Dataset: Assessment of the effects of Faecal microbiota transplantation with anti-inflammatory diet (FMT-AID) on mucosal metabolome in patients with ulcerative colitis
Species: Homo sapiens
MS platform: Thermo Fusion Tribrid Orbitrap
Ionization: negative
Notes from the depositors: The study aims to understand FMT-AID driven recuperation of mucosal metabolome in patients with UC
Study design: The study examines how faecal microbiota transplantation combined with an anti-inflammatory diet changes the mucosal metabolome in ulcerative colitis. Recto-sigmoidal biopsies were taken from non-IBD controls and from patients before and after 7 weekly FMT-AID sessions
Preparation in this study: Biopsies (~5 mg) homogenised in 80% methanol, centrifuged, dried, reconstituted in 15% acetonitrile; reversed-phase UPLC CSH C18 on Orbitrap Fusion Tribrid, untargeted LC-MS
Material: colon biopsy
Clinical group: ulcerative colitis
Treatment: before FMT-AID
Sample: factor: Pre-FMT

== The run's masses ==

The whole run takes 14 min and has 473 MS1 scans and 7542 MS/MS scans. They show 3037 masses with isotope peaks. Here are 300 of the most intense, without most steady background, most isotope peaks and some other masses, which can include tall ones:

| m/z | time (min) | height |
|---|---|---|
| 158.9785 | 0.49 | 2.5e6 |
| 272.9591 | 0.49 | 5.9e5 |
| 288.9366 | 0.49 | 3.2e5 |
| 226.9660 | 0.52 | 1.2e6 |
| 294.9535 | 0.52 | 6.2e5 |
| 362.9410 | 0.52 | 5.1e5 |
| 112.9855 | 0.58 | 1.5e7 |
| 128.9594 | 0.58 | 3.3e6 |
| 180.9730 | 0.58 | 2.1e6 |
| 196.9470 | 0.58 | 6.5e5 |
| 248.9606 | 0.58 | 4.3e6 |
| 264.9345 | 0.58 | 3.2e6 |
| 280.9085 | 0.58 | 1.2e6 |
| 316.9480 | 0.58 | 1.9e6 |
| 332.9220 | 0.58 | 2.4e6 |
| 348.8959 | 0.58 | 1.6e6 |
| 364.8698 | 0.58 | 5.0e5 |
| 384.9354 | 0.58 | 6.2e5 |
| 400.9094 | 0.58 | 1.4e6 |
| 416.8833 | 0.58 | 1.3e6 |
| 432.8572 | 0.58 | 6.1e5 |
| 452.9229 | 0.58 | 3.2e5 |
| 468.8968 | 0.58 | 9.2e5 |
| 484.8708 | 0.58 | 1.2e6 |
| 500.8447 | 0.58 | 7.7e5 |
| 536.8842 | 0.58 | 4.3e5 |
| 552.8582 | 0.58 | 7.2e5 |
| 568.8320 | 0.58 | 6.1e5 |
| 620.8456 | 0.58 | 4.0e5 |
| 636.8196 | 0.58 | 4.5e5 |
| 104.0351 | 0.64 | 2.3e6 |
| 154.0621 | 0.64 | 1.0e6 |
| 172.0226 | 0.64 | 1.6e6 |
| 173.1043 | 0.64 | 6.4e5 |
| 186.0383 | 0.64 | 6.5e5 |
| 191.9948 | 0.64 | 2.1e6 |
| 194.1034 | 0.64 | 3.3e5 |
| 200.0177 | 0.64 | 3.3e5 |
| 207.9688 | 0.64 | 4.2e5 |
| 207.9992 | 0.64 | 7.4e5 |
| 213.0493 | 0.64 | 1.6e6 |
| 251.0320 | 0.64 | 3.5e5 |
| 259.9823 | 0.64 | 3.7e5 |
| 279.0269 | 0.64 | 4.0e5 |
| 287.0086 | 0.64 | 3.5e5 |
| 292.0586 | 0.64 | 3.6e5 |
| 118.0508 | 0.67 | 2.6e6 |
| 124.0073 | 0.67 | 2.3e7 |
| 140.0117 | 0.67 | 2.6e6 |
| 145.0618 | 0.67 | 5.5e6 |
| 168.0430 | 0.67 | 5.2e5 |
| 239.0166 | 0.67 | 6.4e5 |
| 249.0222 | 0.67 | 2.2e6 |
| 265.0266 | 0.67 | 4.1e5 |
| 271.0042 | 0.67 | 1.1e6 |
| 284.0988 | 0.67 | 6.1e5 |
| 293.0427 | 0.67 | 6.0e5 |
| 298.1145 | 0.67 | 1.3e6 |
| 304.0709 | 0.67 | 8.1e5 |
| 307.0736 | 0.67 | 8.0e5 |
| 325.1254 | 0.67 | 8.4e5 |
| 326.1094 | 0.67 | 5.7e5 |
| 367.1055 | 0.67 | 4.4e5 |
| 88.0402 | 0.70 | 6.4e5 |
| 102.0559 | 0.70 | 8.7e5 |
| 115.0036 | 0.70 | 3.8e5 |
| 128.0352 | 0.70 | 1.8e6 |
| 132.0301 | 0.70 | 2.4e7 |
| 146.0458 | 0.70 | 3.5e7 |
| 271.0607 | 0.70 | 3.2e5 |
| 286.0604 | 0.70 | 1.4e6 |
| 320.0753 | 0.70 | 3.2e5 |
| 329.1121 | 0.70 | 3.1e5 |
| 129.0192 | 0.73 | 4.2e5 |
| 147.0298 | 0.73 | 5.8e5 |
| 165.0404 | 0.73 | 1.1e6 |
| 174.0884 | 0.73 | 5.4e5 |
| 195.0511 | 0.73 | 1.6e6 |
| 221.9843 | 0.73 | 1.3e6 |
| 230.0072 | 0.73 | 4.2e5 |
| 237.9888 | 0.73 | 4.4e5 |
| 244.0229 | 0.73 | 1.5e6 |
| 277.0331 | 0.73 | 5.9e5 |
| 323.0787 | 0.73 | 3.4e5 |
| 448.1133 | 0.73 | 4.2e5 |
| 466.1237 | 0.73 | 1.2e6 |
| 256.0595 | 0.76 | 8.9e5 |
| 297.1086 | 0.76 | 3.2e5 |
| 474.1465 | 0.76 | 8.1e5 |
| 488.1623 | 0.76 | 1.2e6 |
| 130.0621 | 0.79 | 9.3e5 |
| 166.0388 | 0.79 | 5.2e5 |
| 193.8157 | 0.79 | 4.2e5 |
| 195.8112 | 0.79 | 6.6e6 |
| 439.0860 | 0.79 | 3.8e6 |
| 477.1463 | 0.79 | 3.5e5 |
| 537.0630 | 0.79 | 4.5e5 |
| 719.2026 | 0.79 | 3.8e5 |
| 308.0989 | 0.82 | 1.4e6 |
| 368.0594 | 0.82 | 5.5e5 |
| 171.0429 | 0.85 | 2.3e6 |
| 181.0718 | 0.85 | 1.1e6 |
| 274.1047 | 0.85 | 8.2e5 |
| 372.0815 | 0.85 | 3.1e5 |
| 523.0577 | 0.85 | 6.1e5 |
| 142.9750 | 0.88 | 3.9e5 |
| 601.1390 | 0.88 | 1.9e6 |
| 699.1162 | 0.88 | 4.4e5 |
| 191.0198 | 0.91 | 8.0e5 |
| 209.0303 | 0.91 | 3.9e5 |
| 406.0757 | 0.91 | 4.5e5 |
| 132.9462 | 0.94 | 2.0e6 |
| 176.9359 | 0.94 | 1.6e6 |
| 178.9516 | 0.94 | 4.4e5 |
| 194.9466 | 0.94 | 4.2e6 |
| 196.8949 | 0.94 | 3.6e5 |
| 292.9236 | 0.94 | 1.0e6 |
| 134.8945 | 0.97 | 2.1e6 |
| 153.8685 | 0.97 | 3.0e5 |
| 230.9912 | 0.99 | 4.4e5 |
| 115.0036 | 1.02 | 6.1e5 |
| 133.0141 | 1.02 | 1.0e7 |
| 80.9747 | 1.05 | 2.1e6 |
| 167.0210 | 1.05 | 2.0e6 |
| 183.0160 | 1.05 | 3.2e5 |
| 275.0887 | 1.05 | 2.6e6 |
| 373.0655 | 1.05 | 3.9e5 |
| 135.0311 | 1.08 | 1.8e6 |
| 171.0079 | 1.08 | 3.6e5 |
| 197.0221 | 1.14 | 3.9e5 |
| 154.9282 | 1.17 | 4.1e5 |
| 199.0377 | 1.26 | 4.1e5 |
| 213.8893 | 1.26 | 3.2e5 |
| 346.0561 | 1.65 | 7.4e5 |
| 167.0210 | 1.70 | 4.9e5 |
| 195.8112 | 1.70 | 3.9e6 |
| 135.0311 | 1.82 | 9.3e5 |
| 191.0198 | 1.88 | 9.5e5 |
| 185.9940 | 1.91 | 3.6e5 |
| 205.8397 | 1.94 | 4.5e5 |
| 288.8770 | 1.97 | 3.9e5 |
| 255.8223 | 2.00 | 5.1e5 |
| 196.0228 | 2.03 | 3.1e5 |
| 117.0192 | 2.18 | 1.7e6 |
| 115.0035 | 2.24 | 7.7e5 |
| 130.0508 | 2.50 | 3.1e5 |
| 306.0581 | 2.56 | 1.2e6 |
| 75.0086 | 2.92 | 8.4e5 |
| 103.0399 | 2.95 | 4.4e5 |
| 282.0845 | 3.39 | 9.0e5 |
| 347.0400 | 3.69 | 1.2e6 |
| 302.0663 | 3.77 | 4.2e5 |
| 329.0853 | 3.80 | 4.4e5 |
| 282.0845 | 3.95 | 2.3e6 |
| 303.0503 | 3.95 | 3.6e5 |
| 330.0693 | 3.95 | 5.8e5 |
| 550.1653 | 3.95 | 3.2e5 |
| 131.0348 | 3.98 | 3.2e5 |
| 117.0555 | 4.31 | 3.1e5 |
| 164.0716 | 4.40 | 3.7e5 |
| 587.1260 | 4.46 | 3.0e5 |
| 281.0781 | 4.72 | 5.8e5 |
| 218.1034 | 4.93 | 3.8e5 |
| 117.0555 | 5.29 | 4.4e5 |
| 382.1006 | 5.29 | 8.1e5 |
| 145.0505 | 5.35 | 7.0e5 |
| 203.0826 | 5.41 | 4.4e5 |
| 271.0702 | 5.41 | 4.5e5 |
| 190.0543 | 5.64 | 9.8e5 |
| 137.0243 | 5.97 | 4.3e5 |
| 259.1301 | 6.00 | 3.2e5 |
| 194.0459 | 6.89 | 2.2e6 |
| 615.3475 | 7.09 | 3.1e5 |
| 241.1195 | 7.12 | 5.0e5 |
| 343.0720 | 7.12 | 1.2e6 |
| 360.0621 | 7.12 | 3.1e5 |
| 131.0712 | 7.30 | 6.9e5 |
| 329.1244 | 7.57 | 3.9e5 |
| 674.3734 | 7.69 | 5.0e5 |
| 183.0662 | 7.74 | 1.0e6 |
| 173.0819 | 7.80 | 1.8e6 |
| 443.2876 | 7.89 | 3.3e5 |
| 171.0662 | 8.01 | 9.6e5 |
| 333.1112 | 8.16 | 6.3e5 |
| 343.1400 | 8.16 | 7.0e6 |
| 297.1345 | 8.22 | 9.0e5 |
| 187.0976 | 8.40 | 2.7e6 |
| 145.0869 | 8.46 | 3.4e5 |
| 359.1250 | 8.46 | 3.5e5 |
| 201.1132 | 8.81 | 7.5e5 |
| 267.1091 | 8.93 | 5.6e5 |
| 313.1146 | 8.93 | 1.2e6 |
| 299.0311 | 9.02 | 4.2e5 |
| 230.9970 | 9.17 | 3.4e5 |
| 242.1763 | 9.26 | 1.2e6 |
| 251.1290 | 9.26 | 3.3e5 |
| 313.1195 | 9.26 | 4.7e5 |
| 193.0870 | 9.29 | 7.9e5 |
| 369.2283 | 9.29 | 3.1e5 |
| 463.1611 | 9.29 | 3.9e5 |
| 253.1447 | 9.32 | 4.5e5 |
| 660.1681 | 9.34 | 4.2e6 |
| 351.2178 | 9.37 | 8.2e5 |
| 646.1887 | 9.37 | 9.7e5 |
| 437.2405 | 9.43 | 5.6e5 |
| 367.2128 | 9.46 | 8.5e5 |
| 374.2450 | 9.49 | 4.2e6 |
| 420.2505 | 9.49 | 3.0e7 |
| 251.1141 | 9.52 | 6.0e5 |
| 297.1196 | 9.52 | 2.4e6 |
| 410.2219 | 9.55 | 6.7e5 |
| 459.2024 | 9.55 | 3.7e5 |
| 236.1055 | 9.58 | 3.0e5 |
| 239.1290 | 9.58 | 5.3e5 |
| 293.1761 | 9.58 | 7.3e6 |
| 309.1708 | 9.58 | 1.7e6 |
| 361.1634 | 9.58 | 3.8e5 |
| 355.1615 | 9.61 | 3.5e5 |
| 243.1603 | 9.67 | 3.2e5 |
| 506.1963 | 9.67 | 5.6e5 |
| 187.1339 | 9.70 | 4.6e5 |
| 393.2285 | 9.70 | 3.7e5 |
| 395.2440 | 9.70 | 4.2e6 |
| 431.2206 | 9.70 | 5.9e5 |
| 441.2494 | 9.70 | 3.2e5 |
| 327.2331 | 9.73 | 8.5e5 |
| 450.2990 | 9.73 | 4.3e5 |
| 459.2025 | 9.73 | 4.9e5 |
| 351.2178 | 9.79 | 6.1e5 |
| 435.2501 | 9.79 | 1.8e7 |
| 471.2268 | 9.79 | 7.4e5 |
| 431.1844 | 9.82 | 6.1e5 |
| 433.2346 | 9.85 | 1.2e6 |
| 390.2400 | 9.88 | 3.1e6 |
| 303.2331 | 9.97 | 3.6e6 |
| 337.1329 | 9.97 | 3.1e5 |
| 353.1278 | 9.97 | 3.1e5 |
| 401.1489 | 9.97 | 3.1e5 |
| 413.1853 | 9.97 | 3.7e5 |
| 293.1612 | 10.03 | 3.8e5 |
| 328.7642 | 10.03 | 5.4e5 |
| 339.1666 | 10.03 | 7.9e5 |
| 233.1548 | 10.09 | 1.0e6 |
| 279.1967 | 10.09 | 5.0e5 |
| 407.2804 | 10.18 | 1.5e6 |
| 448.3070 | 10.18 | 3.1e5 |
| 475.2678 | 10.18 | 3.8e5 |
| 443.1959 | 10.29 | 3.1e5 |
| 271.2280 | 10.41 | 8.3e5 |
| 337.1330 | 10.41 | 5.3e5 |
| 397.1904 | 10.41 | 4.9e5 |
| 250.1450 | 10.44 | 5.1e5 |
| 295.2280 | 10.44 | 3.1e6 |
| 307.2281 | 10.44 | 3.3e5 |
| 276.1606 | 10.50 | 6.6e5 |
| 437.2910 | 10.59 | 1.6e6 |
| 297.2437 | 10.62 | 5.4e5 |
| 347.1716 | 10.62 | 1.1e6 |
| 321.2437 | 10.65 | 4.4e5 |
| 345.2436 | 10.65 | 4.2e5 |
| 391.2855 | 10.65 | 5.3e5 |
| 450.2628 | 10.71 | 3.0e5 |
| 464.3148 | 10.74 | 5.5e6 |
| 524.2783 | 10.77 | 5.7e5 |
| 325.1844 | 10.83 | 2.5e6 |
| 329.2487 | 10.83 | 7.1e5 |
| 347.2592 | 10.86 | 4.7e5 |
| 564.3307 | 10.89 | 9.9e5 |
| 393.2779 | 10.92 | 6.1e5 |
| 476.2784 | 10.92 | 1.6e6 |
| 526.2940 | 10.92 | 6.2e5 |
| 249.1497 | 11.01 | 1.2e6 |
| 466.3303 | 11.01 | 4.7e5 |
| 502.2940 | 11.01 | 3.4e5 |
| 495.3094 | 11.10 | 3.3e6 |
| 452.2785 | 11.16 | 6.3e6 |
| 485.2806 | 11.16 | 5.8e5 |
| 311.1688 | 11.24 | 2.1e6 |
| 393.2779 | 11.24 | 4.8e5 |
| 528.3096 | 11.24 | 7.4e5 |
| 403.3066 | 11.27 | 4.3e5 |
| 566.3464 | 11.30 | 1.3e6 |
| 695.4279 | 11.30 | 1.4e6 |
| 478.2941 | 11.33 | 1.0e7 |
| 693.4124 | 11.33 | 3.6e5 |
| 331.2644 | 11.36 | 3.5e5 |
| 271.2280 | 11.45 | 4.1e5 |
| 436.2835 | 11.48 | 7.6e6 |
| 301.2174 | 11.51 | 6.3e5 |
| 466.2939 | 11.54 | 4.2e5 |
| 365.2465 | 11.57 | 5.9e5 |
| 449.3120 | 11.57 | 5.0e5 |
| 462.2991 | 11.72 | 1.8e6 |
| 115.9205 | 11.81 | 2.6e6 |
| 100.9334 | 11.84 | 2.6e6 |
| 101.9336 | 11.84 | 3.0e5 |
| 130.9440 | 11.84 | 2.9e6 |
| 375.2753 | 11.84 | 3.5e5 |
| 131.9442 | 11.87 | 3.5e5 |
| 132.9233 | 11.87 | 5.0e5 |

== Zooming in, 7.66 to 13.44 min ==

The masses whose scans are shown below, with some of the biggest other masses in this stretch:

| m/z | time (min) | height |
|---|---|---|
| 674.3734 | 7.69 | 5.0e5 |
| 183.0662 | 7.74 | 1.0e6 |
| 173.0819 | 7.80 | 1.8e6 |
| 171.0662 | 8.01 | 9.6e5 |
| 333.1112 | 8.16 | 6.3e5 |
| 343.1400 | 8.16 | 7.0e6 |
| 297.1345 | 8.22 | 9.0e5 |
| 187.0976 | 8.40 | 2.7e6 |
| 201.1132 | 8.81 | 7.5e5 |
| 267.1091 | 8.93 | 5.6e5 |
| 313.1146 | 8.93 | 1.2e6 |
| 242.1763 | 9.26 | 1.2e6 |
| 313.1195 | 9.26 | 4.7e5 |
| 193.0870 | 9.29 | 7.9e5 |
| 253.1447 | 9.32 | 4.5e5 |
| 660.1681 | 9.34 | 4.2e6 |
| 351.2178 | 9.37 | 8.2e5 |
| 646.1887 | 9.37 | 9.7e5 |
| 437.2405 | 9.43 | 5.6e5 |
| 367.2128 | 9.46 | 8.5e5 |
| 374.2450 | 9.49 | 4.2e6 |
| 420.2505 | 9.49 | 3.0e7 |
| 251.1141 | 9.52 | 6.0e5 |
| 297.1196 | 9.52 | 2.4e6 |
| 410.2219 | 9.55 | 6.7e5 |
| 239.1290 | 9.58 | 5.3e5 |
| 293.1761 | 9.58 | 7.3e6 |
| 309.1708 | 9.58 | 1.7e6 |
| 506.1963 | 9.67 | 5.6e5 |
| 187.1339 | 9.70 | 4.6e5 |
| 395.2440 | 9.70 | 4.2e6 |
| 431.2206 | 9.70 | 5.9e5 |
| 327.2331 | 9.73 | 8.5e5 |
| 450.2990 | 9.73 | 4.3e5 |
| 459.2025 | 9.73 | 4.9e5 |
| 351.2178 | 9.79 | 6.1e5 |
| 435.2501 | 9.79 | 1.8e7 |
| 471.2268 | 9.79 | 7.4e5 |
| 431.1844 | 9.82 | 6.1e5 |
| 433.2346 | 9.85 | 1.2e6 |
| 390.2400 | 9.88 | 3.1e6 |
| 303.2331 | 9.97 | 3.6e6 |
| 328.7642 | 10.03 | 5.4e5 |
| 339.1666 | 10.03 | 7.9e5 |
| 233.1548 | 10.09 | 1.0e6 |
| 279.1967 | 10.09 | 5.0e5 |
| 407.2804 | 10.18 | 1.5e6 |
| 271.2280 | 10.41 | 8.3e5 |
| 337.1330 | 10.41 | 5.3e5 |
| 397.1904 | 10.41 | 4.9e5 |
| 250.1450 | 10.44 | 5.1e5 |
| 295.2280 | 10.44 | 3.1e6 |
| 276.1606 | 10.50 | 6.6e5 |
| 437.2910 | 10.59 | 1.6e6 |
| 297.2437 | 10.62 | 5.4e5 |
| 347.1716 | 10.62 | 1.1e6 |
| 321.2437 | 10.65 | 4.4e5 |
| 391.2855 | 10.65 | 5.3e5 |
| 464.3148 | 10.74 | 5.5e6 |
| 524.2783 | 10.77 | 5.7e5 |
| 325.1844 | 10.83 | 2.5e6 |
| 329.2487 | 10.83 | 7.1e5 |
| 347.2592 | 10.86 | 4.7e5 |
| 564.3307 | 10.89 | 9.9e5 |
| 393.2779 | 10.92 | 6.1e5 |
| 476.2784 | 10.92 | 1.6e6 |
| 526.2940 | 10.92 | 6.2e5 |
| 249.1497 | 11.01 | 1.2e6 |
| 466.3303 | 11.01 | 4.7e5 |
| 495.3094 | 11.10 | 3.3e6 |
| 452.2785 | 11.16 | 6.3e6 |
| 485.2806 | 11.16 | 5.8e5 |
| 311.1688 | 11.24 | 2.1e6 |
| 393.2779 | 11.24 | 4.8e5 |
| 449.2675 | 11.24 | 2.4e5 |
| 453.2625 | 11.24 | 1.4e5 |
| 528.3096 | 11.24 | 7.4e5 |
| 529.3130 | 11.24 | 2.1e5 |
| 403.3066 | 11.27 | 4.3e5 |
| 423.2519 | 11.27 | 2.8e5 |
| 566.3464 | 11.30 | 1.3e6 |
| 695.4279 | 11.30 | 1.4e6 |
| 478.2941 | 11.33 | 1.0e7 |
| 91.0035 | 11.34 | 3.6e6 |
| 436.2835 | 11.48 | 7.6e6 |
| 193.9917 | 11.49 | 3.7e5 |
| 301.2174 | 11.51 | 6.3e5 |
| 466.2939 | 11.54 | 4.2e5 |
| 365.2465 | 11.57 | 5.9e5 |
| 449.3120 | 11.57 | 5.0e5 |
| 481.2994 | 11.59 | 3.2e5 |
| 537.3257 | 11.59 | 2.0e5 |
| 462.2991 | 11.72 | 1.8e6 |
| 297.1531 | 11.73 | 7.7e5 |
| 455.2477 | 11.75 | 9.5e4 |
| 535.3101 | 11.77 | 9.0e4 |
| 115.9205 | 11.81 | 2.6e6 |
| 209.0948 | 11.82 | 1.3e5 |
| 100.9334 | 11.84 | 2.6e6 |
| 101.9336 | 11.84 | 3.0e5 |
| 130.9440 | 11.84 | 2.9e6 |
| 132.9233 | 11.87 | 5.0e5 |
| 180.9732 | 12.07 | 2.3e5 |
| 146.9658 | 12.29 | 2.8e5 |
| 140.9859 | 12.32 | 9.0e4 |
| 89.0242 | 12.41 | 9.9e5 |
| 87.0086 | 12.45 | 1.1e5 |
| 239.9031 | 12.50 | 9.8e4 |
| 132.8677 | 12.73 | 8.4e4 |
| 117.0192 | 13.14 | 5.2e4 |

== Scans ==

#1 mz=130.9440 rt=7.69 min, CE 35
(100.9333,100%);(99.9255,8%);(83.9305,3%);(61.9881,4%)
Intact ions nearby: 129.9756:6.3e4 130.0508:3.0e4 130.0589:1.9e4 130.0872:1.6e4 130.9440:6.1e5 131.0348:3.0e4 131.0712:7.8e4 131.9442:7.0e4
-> Likely inorganic or metal-containing ion. Confidence 0.80.

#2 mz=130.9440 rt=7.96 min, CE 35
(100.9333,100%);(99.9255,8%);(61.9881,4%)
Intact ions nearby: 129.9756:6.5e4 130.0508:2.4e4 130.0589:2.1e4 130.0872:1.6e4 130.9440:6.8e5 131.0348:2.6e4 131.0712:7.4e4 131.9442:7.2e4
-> Likely inorganic or metal-containing ion. Confidence 0.80.

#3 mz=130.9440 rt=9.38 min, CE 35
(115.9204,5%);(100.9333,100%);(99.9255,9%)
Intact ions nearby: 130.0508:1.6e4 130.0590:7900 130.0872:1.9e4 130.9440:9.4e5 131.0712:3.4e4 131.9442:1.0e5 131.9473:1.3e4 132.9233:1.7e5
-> Likely inorganic or metal-containing ion. Confidence 0.80.

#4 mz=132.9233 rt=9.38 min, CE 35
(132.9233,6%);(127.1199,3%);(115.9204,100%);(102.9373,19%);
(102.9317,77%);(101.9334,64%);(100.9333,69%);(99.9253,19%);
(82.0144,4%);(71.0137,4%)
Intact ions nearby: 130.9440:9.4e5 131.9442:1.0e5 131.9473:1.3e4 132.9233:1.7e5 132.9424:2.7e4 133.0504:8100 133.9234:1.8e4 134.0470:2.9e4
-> Likely inorganic or metal-containing ion. Confidence 0.80.

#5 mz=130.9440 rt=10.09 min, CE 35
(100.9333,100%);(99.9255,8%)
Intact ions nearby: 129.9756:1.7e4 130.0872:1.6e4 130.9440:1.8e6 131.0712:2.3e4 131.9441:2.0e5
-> Likely inorganic or metal-containing ion. Confidence 0.80.

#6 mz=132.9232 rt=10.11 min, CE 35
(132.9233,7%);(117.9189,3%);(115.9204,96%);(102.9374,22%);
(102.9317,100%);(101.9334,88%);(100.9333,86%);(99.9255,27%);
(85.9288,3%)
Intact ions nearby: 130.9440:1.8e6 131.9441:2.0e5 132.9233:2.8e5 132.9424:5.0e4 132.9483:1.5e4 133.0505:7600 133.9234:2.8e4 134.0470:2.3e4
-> Likely inorganic or metal-containing ion. Confidence 0.80.

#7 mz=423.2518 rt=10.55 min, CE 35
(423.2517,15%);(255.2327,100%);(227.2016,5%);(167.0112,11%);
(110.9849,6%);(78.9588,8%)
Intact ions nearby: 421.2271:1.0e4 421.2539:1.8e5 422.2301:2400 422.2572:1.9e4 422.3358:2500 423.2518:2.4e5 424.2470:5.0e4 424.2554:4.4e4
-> Tentatively CCCCCCCCCCCCCCCC(=O)OCC(O)COP(=O)(O)OC or a related isomer (C20H41O7P, [M-H]-). Confidence 0.56. Likely class: Glycerophospholipids.
Peaks:
  m/z 78.9588 O3P-
  m/z 110.9849 CH4O4P-
  m/z 167.0112 C4H8O5P-
  m/z 227.2016 C14H27O2-
  m/z 255.2327 C16H31O2-
  m/z 423.2517 C20H40O7P- precursor

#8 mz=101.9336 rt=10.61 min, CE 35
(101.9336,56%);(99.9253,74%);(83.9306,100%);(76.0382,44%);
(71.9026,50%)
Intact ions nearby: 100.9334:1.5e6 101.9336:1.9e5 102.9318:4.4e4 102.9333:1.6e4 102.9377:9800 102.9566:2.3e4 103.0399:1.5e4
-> Likely inorganic or metal-containing ion. Confidence 0.65.

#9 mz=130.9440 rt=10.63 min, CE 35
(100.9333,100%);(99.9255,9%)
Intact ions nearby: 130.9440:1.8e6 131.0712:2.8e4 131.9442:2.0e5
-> Likely inorganic or metal-containing ion. Confidence 0.80.

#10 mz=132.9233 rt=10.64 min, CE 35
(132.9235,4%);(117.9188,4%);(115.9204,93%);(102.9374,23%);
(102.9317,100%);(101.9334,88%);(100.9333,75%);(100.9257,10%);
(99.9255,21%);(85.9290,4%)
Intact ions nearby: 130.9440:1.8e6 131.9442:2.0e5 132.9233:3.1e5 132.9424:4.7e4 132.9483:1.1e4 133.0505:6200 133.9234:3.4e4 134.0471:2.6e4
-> Likely inorganic or metal-containing ion. Confidence 0.80.

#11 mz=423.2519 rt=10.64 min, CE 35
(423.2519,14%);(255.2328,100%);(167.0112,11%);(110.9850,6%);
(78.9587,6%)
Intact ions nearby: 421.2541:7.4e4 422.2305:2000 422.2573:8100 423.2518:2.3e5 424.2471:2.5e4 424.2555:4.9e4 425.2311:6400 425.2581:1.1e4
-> Tentatively CCCCCCCCCCCCCCCC(=O)OCC(O)COP(=O)(O)OC or a related isomer (C20H41O7P, [M-H]-). Confidence 0.56. Likely class: Glycerophospholipids.
Peaks:
  m/z 78.9587 O3P-
  m/z 110.9850 CH4O4P-
  m/z 167.0112 C4H8O5P-
  m/z 255.2328 C16H31O2-
  m/z 423.2519 C20H40O7P- precursor

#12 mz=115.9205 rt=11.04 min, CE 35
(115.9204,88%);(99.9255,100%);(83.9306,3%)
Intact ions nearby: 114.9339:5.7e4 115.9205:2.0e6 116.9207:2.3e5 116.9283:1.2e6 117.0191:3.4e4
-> Likely inorganic or metal-containing ion. This scan alone may not settle the call. Confidence 0.78.

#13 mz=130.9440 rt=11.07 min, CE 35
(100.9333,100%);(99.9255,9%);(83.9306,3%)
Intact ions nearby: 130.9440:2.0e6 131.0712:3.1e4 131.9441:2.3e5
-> Likely inorganic or metal-containing ion. Confidence 0.80.

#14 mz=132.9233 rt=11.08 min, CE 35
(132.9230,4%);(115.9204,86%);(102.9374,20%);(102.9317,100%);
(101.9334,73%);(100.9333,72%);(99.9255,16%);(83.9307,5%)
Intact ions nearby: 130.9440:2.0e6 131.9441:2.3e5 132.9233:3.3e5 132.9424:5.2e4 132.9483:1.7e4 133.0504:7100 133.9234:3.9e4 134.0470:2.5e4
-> Likely inorganic or metal-containing ion. Confidence 0.80.

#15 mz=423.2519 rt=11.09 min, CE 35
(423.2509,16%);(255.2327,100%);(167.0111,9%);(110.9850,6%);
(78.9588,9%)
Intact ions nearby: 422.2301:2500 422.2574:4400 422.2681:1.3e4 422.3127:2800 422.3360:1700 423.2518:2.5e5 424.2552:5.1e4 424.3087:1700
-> Tentatively CCCCCCCCCCCCCCCC(=O)OCC(O)COP(=O)(O)OC or a related isomer (C20H41O7P, [M-H]-). Confidence 0.56. Likely class: Glycerophospholipids.
Peaks:
  m/z 78.9588 O3P-
  m/z 110.9850 CH4O4P-
  m/z 167.0111 C4H8O5P-
  m/z 255.2327 C16H31O2-
  m/z 423.2509 C20H40O7P- precursor

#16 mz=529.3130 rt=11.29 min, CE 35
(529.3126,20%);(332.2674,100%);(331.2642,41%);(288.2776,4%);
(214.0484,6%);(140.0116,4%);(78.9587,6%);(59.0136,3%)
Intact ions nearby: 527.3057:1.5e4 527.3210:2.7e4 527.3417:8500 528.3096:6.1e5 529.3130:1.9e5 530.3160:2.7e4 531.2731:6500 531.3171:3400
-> Best ion formula, uncertain: C27H47NO7P-. What was isolated is the M+1 isotope of that ion.

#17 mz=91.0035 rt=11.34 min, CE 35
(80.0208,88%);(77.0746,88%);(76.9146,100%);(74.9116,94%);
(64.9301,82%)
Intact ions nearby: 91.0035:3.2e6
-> Likely inorganic or metal-containing ion. Confidence 0.65.

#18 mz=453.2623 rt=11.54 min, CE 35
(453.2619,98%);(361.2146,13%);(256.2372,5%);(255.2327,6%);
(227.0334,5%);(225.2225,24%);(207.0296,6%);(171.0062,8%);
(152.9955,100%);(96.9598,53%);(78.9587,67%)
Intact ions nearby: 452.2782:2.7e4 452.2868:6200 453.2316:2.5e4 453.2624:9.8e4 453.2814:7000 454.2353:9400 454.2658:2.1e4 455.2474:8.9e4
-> Best ion formula, uncertain: C21H42O8P-. Confidence 0.76. Likely class: Glycerophospholipids.
Peaks:
  m/z 78.9587 O3P-
  m/z 152.9955 C3H6O5P-
  m/z 171.0062 C3H8O6P-
  m/z 225.2225 C15H29O-
  m/z 255.2327 C16H31O2-
  m/z 361.2146 C18H34O5P-
  m/z 453.2619 C21H42O8P- precursor

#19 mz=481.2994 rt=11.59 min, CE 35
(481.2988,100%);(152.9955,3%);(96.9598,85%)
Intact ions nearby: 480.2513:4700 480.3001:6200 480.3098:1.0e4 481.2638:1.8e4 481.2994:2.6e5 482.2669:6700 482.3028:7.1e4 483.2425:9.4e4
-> Ion C27H45O5S-, likely [M-H]- of C27H46O5S; structure open. Confidence 1.00. Likely class: Steroids and steroid derivatives.
Structure candidates for C27H46O5S [M-H]-, most likely first:
  larsucosterol, CC(CCCC(C)(C)O)C1CCC2C3CC=C4CC(OS(=O)(=O)O)CCC4(C)C3CCC12C 0.45
  CC(C)CCCC(C)C1CCC2C3CC4OC45CC(OS(=O)(=O)O)CCC5(C)C3CCC12C 0.07
  hydroxycholesterol 3-sulfate, CC(C)C(O)CCC(C)C1CCC2C3CC=C4CC(OS(=O)(=O)O)CCC4(C)C3CCC12C 0.05
  hydroxycholesterol 24-sulfate, CC(C)C(CCC(C)C1CCC2C3CC=C4CC(O)CCC4(C)C3CCC12C)OS(=O)(=O)O 0.04
  CC(C)CCCC(C)C1CCC2C3C(O)C=C4CC(OS(=O)(=O)O)CCC4(C)C3CCC12C 0.04
  other 0.35
Peaks:
  m/z 96.9598 HO4S-
  m/z 481.2988 C27H45O5S- precursor

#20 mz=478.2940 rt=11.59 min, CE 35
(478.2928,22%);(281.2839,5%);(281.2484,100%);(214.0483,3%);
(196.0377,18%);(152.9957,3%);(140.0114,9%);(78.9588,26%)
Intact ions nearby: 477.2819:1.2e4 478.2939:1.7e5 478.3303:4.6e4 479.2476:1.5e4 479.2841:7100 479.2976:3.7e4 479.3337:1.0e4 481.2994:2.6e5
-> LPE 18:1, C23H46NO7P, [M-H]-; lysophosphatidylethanolamine by its class-specific fragments.
Peaks:
  m/z 78.9588 O3P-
  m/z 140.0114 C2H7NO4P-
  m/z 196.0377 C5H11NO5P-
  m/z 281.2484 C18H33O2-
  m/z 281.2839 C19H37O-
  m/z 478.2928 C23H45NO7P- precursor

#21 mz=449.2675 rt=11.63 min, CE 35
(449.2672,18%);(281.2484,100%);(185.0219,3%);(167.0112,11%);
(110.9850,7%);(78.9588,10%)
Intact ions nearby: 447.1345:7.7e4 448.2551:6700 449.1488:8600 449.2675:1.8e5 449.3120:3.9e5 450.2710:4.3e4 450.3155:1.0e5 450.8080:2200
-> Ion C22H42O7P-, likely [M-H]- of C22H43O7P; structure open. Confidence 0.98. Likely class: Glycerophospholipids.
Structure candidates for C22H43O7P [M-H]-, most likely first:
  CCCCCCCCC=CCCCCCCCC(=O)OCC(O)COP(=O)(O)OC 0.47
  CCCCCCCCC=CCCCCCCCC(=O)OC(CO)COP(=O)(O)OC 0.17
  (2-methoxy-3-phosphonooxypropyl) (Z)-octadec-9-enoate, CCCCCCCCC=CCCCCCCCC(=O)OCC(COP(=O)(O)O)OC 0.04
  other 0.32
Peaks:
  m/z 78.9588 O3P-
  m/z 110.9850 CH4O4P-
  m/z 167.0112 C4H8O5P-
  m/z 281.2484 C18H33O2-
  m/z 449.2672 C22H42O7P- precursor

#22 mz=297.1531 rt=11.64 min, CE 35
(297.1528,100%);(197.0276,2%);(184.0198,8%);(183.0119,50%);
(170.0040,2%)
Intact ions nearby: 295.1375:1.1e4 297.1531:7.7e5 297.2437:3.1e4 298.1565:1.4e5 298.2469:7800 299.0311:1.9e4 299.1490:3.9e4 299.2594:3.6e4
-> Composition C16H25O3S-; not identified further. Confidence 1.00.
Peaks:
  m/z 183.0119 C8H7O3S-
  m/z 184.0198 C8H8O3S-•
  m/z 197.0276 C9H9O3S-
  m/z 297.1528 C16H25O3S- precursor

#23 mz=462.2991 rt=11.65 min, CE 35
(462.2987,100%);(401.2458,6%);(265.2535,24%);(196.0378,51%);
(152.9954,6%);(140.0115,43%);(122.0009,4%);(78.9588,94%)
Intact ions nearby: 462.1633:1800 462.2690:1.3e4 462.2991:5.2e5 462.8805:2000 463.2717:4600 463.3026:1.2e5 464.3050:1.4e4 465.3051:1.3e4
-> Composition C23H45NO6P-; not identified further. Confidence 1.00. Likely class: Glycerophospholipids.
Peaks:
  m/z 78.9588 O3P-
  m/z 122.0009 C2H5NO3P-
  m/z 140.0115 C2H7NO4P-
  m/z 152.9954 C3H6O5P-
  m/z 196.0378 C5H11NO5P-
  m/z 265.2535 C18H33O-
  m/z 401.2458 C21H38O5P-
  m/z 462.2987 C23H45NO6P- precursor

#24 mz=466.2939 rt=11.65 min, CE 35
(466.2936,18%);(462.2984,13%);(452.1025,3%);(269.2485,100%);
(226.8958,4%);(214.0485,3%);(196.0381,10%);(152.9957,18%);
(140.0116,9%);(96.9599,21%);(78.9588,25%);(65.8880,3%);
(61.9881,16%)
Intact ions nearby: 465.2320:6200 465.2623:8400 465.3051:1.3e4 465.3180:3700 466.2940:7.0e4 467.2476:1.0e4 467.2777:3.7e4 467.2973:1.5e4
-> Fragments are those of a lysophosphatidylethanolamine. Mass fits LPE 17:0, C22H46NO7P, as [M-H]-.
Peaks:
  m/z 78.9588 O3P-
  m/z 140.0116 C2H7NO4P-
  m/z 152.9957 C3H6O5P-
  m/z 196.0381 C5H11NO5P-
  m/z 269.2485 C17H33O2-
  m/z 466.2936 C22H45NO7P- precursor

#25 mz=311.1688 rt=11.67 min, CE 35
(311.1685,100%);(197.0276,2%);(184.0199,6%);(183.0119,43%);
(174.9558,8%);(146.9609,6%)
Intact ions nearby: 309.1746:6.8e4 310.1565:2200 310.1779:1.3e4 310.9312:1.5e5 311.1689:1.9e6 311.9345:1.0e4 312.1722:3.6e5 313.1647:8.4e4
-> Composition C17H27O3S-; not identified further. Confidence 1.00. Likely class: Benzene and substituted derivatives.
Peaks:
  m/z 183.0119 C8H7O3S-
  m/z 184.0199 C8H8O3S-•
  m/z 197.0276 C9H9O3S-
  m/z 311.1685 C17H27O3S- precursor

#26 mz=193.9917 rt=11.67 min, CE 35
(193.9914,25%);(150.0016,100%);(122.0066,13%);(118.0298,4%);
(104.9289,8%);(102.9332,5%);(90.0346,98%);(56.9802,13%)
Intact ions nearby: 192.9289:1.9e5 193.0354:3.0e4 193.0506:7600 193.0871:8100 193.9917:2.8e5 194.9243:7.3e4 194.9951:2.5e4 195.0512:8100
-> Ion C8H4NO3S-, likely [M-H]- of C8H5NO3S; structure open. Confidence 0.98.
Peaks:
  m/z 56.9802 C2HS-
  m/z 90.0346 C6H4N-
  m/z 118.0298 C7H4NO-
  m/z 122.0066 C6H4NS-
  m/z 150.0016 C7H4NOS-
  m/z 193.9914 C8H4NO3S- precursor

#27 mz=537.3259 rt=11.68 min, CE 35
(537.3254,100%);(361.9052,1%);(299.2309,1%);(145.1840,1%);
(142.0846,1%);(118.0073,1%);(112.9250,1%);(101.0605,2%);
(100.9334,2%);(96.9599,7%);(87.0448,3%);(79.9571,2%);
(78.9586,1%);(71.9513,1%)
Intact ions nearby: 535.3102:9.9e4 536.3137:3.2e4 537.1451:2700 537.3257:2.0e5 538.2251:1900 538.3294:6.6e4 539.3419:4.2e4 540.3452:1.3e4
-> Ion C30H49O6S-, likely [M-H]- of C30H50O6S; structure open. This scan alone may not settle the call. Confidence 0.88.
Structure candidates for C30H50O6S [M-H]-, most likely first:
  CC(C)=CC(O)CC(C)C1CCC2(C)C3CCC4C(C)(CO)C(OS(=O)(=O)O)CCC45CC35CCC12C 0.12
  other 0.88
Peaks:
  m/z 87.0448 C4H7O2-
  m/z 96.9599 HO4S-
  m/z 101.0605 C5H9O2-
  m/z 537.3254 C30H49O6S- precursor

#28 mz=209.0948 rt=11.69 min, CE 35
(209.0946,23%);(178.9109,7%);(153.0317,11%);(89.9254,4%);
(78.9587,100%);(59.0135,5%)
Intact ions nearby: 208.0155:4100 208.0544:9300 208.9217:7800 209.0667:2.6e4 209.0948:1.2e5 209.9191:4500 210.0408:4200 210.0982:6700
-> Ion C8H18O4P-, likely [M-H]- of C8H19O4P; structure open. Confidence 0.94. Likely class: Organic phosphoric acids and derivatives.
Structure candidates for C8H19O4P [M-H]-, most likely first:
  Di-n-butyl phosphate, CCCCOP(=O)(O)OCCCC 0.35
  bis(2-methylpropyl) hydrogen phosphate, CC(C)COP(=O)(O)OCC(C)C 0.09
  ditert-butyl hydrogen phosphate, CC(C)(C)OP(=O)(O)OC(C)(C)C 0.04
  other 0.52
Peaks:
  m/z 78.9587 O3P-
  m/z 153.0317 C4H10O4P-
  m/z 209.0946 C8H18O4P- precursor

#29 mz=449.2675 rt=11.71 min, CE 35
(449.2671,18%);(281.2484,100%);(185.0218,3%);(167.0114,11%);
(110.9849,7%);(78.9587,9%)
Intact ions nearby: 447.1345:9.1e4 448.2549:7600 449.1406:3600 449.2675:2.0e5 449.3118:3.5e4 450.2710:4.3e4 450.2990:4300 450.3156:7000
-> Composition C22H42O7P-; not identified further. Confidence 0.99. Likely class: Glycerophospholipids.
Peaks:
  m/z 78.9587 O3P-
  m/z 110.9849 CH4O4P-
  m/z 167.0114 C4H8O5P-
  m/z 281.2484 C18H33O2-
  m/z 449.2671 C22H42O7P- precursor

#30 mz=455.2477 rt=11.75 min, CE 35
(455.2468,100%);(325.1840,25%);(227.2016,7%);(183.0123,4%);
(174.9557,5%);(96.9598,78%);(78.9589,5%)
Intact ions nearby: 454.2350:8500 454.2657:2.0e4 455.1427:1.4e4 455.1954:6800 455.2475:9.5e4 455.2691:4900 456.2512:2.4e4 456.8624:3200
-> Likely SLCA - Sulfolithocholic acid, CC(CCC(=O)O)C1CCC2C3CCC4CC(OS(=O)(=O)O)CCC4(C)C3CCC12C or a close isomer (C24H40O6S, [M-H]-). Confidence 0.73. Likely class: Steroids and steroid derivatives.
Structure candidates for C24H40O6S [M-H]-, most likely first:
  SLCA - Sulfolithocholic acid, CC(CCC(=O)O)C1CCC2C3CCC4CC(OS(=O)(=O)O)CCC4(C)C3CCC12C 0.25
  CC(CCC(=O)O)C1CCC2C3C(OS(=O)(=O)O)CC4CCCCC4(C)C3CCC12C (in silico) 0.03
  other 0.72
Peaks:
  m/z 96.9598 HO4S-
  m/z 183.0123 C8H7O3S-
  m/z 227.2016 C14H27O2-
  m/z 325.1840 C18H29O3S-
  m/z 455.2468 C24H39O6S- precursor

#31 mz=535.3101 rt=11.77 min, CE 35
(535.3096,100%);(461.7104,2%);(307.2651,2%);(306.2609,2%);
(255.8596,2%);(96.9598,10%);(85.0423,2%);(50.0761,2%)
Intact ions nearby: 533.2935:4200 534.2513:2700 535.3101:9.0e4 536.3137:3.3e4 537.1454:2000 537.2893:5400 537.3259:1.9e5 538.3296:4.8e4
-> Formula candidates: C30H47O6S- 0.20.

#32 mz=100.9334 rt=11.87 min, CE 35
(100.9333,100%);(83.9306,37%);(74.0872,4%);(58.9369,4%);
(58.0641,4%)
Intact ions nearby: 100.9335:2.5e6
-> Likely inorganic or metal-containing ion. Confidence 0.65.

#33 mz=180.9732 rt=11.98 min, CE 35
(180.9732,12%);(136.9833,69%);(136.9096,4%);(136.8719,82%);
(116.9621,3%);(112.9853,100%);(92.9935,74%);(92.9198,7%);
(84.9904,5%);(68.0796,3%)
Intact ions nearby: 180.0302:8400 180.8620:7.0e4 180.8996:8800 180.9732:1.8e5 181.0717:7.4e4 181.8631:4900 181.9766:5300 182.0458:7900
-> Likely Trifluoroacetic acid, O=C(O)C(F)(F)F (C2HF3O2, [M-H+HCOONa]-). This ion alone may not settle the call. Confidence 0.72.
Peaks:
  m/z 84.9904 CF3O-
  m/z 112.9853 C2F3O2-
  m/z 136.9833 C2HF3NaO2-
  m/z 180.9732 C3HF3NaO4- precursor

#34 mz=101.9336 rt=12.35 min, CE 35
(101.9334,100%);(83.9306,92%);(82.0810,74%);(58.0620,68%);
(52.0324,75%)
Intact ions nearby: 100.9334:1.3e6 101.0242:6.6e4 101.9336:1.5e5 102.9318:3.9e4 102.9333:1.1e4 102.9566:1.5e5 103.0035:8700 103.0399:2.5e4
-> Likely inorganic or metal-containing ion. This scan alone may not settle the call. Confidence 0.78.

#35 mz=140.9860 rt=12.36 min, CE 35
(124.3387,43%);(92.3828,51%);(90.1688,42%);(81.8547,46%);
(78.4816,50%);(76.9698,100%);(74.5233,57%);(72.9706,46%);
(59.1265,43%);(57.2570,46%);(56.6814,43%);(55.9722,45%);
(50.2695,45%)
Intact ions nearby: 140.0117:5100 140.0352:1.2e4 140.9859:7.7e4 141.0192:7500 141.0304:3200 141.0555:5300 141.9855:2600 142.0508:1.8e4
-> Likely inorganic or metal-containing ion. This scan alone may not settle the call. Confidence 0.78.

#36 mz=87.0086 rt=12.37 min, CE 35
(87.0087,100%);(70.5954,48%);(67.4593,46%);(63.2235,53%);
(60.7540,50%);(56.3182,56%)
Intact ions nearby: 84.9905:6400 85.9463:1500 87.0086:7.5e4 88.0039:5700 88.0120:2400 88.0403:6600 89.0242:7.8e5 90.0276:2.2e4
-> Composition C3H3O3-; not identified further. May be an in-source fragment. Much of the strong signal is not assigned to this ion.

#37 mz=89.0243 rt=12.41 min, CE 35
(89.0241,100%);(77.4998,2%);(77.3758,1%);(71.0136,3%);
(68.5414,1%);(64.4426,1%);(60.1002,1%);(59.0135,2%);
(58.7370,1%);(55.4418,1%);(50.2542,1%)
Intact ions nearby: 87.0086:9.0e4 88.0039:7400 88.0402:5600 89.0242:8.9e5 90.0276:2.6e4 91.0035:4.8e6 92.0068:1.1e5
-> Tentatively Glyceraldehyde, O=CC(O)CO or a related isomer (C3H6O3, [M-H]-).

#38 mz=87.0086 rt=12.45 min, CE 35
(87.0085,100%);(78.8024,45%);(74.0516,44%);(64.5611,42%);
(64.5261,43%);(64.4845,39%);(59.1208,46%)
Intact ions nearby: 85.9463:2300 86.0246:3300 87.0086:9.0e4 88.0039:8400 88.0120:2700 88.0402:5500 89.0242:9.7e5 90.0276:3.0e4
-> Composition C3H3O3-; not identified further. May be an in-source fragment. Much of the strong signal is not assigned to this ion.

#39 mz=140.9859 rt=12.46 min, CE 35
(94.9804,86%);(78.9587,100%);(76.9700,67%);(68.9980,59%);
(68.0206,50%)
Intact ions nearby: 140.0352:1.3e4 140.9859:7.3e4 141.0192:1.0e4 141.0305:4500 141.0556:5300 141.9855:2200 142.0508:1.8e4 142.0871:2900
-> Likely inorganic or metal-containing ion. Confidence 0.80.

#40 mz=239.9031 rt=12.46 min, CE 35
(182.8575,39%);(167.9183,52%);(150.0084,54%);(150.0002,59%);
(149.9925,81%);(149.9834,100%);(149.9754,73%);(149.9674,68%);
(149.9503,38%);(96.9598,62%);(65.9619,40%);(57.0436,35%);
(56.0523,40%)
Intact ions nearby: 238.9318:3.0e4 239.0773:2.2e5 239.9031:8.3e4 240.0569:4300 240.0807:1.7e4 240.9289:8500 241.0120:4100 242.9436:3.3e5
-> Likely inorganic or metal-containing ion. This scan alone may not settle the call. Confidence 0.78.

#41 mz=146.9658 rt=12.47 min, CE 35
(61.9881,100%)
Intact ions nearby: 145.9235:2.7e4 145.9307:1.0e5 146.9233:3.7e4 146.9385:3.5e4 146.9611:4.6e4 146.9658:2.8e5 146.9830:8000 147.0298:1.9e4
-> Likely inorganic or metal-containing ion. This scan alone may not settle the call. Confidence 0.78.

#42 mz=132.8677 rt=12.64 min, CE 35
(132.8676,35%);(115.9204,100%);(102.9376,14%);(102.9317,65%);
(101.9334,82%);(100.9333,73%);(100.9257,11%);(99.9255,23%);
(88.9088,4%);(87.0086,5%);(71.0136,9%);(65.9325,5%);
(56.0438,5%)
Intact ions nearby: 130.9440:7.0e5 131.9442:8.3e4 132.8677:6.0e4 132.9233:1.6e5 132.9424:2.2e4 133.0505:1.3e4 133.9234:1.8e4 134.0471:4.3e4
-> No confident match or formula. The spectrum may be mixed.

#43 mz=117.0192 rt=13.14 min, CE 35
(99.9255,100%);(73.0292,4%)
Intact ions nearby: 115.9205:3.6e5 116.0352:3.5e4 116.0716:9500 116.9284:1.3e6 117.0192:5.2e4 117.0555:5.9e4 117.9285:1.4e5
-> Composition C4H5O4-; not identified further. Much of the strong signal is not assigned to this ion. The spectrum may be mixed.

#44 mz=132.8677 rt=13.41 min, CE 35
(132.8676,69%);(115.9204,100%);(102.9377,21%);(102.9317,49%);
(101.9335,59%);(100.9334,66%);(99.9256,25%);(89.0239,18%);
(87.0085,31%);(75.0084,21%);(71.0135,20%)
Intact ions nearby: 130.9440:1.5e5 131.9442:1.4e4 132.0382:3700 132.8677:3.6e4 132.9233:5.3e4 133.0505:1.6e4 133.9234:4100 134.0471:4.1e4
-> Unassigned. The spectrum may be mixed.

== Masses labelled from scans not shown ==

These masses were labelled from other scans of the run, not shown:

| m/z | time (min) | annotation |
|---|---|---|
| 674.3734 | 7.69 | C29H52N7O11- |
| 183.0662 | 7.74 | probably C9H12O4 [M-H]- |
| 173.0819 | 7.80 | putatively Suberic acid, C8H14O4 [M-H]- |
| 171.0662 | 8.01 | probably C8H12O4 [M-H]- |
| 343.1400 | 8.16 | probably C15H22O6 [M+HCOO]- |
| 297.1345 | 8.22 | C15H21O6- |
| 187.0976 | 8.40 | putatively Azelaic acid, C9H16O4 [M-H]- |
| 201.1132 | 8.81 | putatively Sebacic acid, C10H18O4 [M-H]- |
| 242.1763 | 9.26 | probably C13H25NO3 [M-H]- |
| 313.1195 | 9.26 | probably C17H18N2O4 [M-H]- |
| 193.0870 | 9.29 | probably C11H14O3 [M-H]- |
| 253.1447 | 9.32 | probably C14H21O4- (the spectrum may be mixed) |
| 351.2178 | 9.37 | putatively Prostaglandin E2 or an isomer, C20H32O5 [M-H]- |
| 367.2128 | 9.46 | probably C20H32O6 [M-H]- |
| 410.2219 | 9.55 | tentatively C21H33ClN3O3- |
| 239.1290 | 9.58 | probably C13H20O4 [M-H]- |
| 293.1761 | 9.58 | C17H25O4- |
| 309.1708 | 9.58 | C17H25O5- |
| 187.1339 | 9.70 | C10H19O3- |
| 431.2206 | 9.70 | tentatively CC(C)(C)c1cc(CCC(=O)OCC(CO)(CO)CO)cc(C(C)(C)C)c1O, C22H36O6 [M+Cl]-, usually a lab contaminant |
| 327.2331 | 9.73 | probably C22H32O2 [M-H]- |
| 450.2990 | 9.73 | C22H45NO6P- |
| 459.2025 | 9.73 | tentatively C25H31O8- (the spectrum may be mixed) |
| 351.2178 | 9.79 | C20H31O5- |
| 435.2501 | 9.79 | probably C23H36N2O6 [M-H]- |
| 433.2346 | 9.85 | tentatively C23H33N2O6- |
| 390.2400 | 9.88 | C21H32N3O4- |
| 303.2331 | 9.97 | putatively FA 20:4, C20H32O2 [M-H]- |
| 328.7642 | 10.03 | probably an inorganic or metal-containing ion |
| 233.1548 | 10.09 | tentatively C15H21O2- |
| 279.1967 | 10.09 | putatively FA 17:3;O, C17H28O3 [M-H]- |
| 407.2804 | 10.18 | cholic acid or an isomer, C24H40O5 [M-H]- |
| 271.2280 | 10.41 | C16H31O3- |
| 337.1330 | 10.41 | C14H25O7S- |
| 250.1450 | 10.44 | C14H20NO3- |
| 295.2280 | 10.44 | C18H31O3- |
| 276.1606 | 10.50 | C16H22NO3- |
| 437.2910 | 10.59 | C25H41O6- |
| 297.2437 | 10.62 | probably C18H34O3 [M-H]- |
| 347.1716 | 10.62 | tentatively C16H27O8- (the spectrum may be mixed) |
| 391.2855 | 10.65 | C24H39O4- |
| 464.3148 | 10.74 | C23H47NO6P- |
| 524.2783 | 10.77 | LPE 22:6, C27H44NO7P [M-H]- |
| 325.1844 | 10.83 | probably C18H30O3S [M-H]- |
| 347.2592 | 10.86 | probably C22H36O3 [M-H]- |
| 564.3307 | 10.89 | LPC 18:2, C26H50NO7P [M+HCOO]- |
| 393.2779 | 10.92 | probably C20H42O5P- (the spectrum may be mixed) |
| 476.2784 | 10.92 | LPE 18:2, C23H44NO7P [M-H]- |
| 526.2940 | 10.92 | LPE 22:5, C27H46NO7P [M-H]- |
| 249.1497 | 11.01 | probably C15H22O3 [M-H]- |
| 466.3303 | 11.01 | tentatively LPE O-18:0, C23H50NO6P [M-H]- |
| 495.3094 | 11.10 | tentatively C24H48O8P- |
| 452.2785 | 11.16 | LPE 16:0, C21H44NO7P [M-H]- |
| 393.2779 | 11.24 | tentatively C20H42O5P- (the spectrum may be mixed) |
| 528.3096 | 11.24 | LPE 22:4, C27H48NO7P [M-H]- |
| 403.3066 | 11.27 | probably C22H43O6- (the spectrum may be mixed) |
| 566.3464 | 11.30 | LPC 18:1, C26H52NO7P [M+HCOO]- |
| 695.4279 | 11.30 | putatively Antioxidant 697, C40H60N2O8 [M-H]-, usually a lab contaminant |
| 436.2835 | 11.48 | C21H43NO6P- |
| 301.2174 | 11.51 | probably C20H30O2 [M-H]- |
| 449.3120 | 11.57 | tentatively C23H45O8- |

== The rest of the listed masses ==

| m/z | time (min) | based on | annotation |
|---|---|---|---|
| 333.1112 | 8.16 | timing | probably [M+Cl]- of the molecule that gives 343.1400 (C15H22O6) |
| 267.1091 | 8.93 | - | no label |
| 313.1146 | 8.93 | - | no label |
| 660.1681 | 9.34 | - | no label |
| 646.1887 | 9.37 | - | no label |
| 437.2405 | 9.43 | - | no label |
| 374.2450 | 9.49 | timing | probably [M-H]- of the molecule that gives 410.2219 (tentatively C21H33N3O3) |
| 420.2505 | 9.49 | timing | probably [M+HCOO]- of the molecule that gives 410.2219 (tentatively C21H33N3O3) |
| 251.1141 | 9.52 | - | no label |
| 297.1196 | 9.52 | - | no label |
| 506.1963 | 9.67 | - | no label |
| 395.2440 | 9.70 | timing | probably [M-H]- of the molecule that gives 431.2206 (C22H36O6), usually a lab contaminant |
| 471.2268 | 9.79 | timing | probably [M+Cl]- of the molecule that gives 435.2501 (C23H36N2O6) |
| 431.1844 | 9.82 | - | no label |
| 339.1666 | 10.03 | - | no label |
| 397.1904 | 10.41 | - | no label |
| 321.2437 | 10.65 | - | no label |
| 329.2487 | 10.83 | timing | probably [M-H-H2O]- of the molecule that gives 347.2592 (C22H36O3) |
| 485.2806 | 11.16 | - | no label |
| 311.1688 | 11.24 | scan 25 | C17H27O3S- |
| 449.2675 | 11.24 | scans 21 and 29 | probably C22H43O7P [M-H]- |
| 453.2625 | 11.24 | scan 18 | tentatively C21H42O8P- |
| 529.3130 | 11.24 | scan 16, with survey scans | probably an isotope peak of 528.3096 |
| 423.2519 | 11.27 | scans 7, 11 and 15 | tentatively CCCCCCCCCCCCCCCC(=O)OCC(O)COP(=O)(O)OC or an isomer, C20H41O7P [M-H]- |
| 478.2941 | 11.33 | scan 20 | LPE 18:1, C23H46NO7P [M-H]- |
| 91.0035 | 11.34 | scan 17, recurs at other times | probably an inorganic or metal-containing ion (perhaps background, or a peak's tail) |
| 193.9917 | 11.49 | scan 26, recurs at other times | probably C8H5NO3S [M-H]- (perhaps background, or a peak's tail) |
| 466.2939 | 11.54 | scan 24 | LPE 17:0, C22H46NO7P [M-H]- |
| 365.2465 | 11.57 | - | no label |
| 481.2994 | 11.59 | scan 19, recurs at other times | probably C27H46O5S [M-H]- (perhaps background, or a peak's tail) |
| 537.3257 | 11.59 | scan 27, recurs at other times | probably C30H50O6S [M-H]- (perhaps background, or a peak's tail) |
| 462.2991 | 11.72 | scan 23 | C23H45NO6P- |
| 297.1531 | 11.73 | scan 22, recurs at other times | C16H25O3S- (perhaps background, or a peak's tail) |
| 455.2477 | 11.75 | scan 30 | likely SLCA - Sulfolithocholic acid or an isomer, C24H40O6S [M-H]- |
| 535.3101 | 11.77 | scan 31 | no label |
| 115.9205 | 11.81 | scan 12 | probably an inorganic or metal-containing ion |
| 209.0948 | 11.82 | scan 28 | probably C8H19O4P [M-H]- |
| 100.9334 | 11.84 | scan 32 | probably an inorganic or metal-containing ion |
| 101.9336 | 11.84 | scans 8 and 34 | probably an inorganic or metal-containing ion |
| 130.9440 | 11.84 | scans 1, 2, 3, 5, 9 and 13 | probably an inorganic or metal-containing ion |
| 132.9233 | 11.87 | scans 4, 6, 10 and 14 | probably an inorganic or metal-containing ion |
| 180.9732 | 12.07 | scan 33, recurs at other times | likely Trifluoroacetic acid, C2HF3O2 [M-H+HCOONa]-, usually a lab contaminant (perhaps background, or a peak's tail) |
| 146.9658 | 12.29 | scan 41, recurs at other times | probably an inorganic or metal-containing ion (perhaps background, or a peak's tail) |
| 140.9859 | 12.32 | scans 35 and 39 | probably an inorganic or metal-containing ion |
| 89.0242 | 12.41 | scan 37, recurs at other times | tentatively Glyceraldehyde or an isomer, C3H6O3 [M-H]- (perhaps background, or a peak's tail) |
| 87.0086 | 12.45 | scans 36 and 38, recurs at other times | probably C3H3O3- (the spectrum may be mixed) (perhaps background, or a peak's tail) |
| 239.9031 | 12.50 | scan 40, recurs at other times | probably an inorganic or metal-containing ion (perhaps background, or a peak's tail) |
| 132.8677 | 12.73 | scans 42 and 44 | no label |
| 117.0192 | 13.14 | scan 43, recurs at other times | probably C4H5O4- (the spectrum may be mixed) (perhaps background, or a peak's tail) |

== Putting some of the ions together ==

- At 8.16 min, 2 masses probably come from one molecule, C15H22O6: 343.1400 [M+HCOO]- and 333.1112 [M+Cl]-.
- At 9.55 min, 3 masses probably come from one molecule, C21H33N3O3: 410.2219 [M+Cl]-, 374.2450 [M-H]- and 420.2505 [M+HCOO]-.
- At 9.70 min, 2 masses probably come from one molecule, tentatively CC(C)(C)c1cc(CCC(=O)OCC(CO)(CO)CO)cc(C(C)(C)C)c1O (C22H36O6), usually a lab contaminant: 431.2206 [M+Cl]- and 395.2440 [M-H]-.
- At 9.79 min, 2 masses probably come from one molecule, C23H36N2O6: 435.2501 [M-H]- and 471.2268 [M+Cl]-.
- At 10.86 min, 2 masses probably come from one molecule, C22H36O3: 347.2592 [M-H]- and 329.2487 [M-H-H2O]-.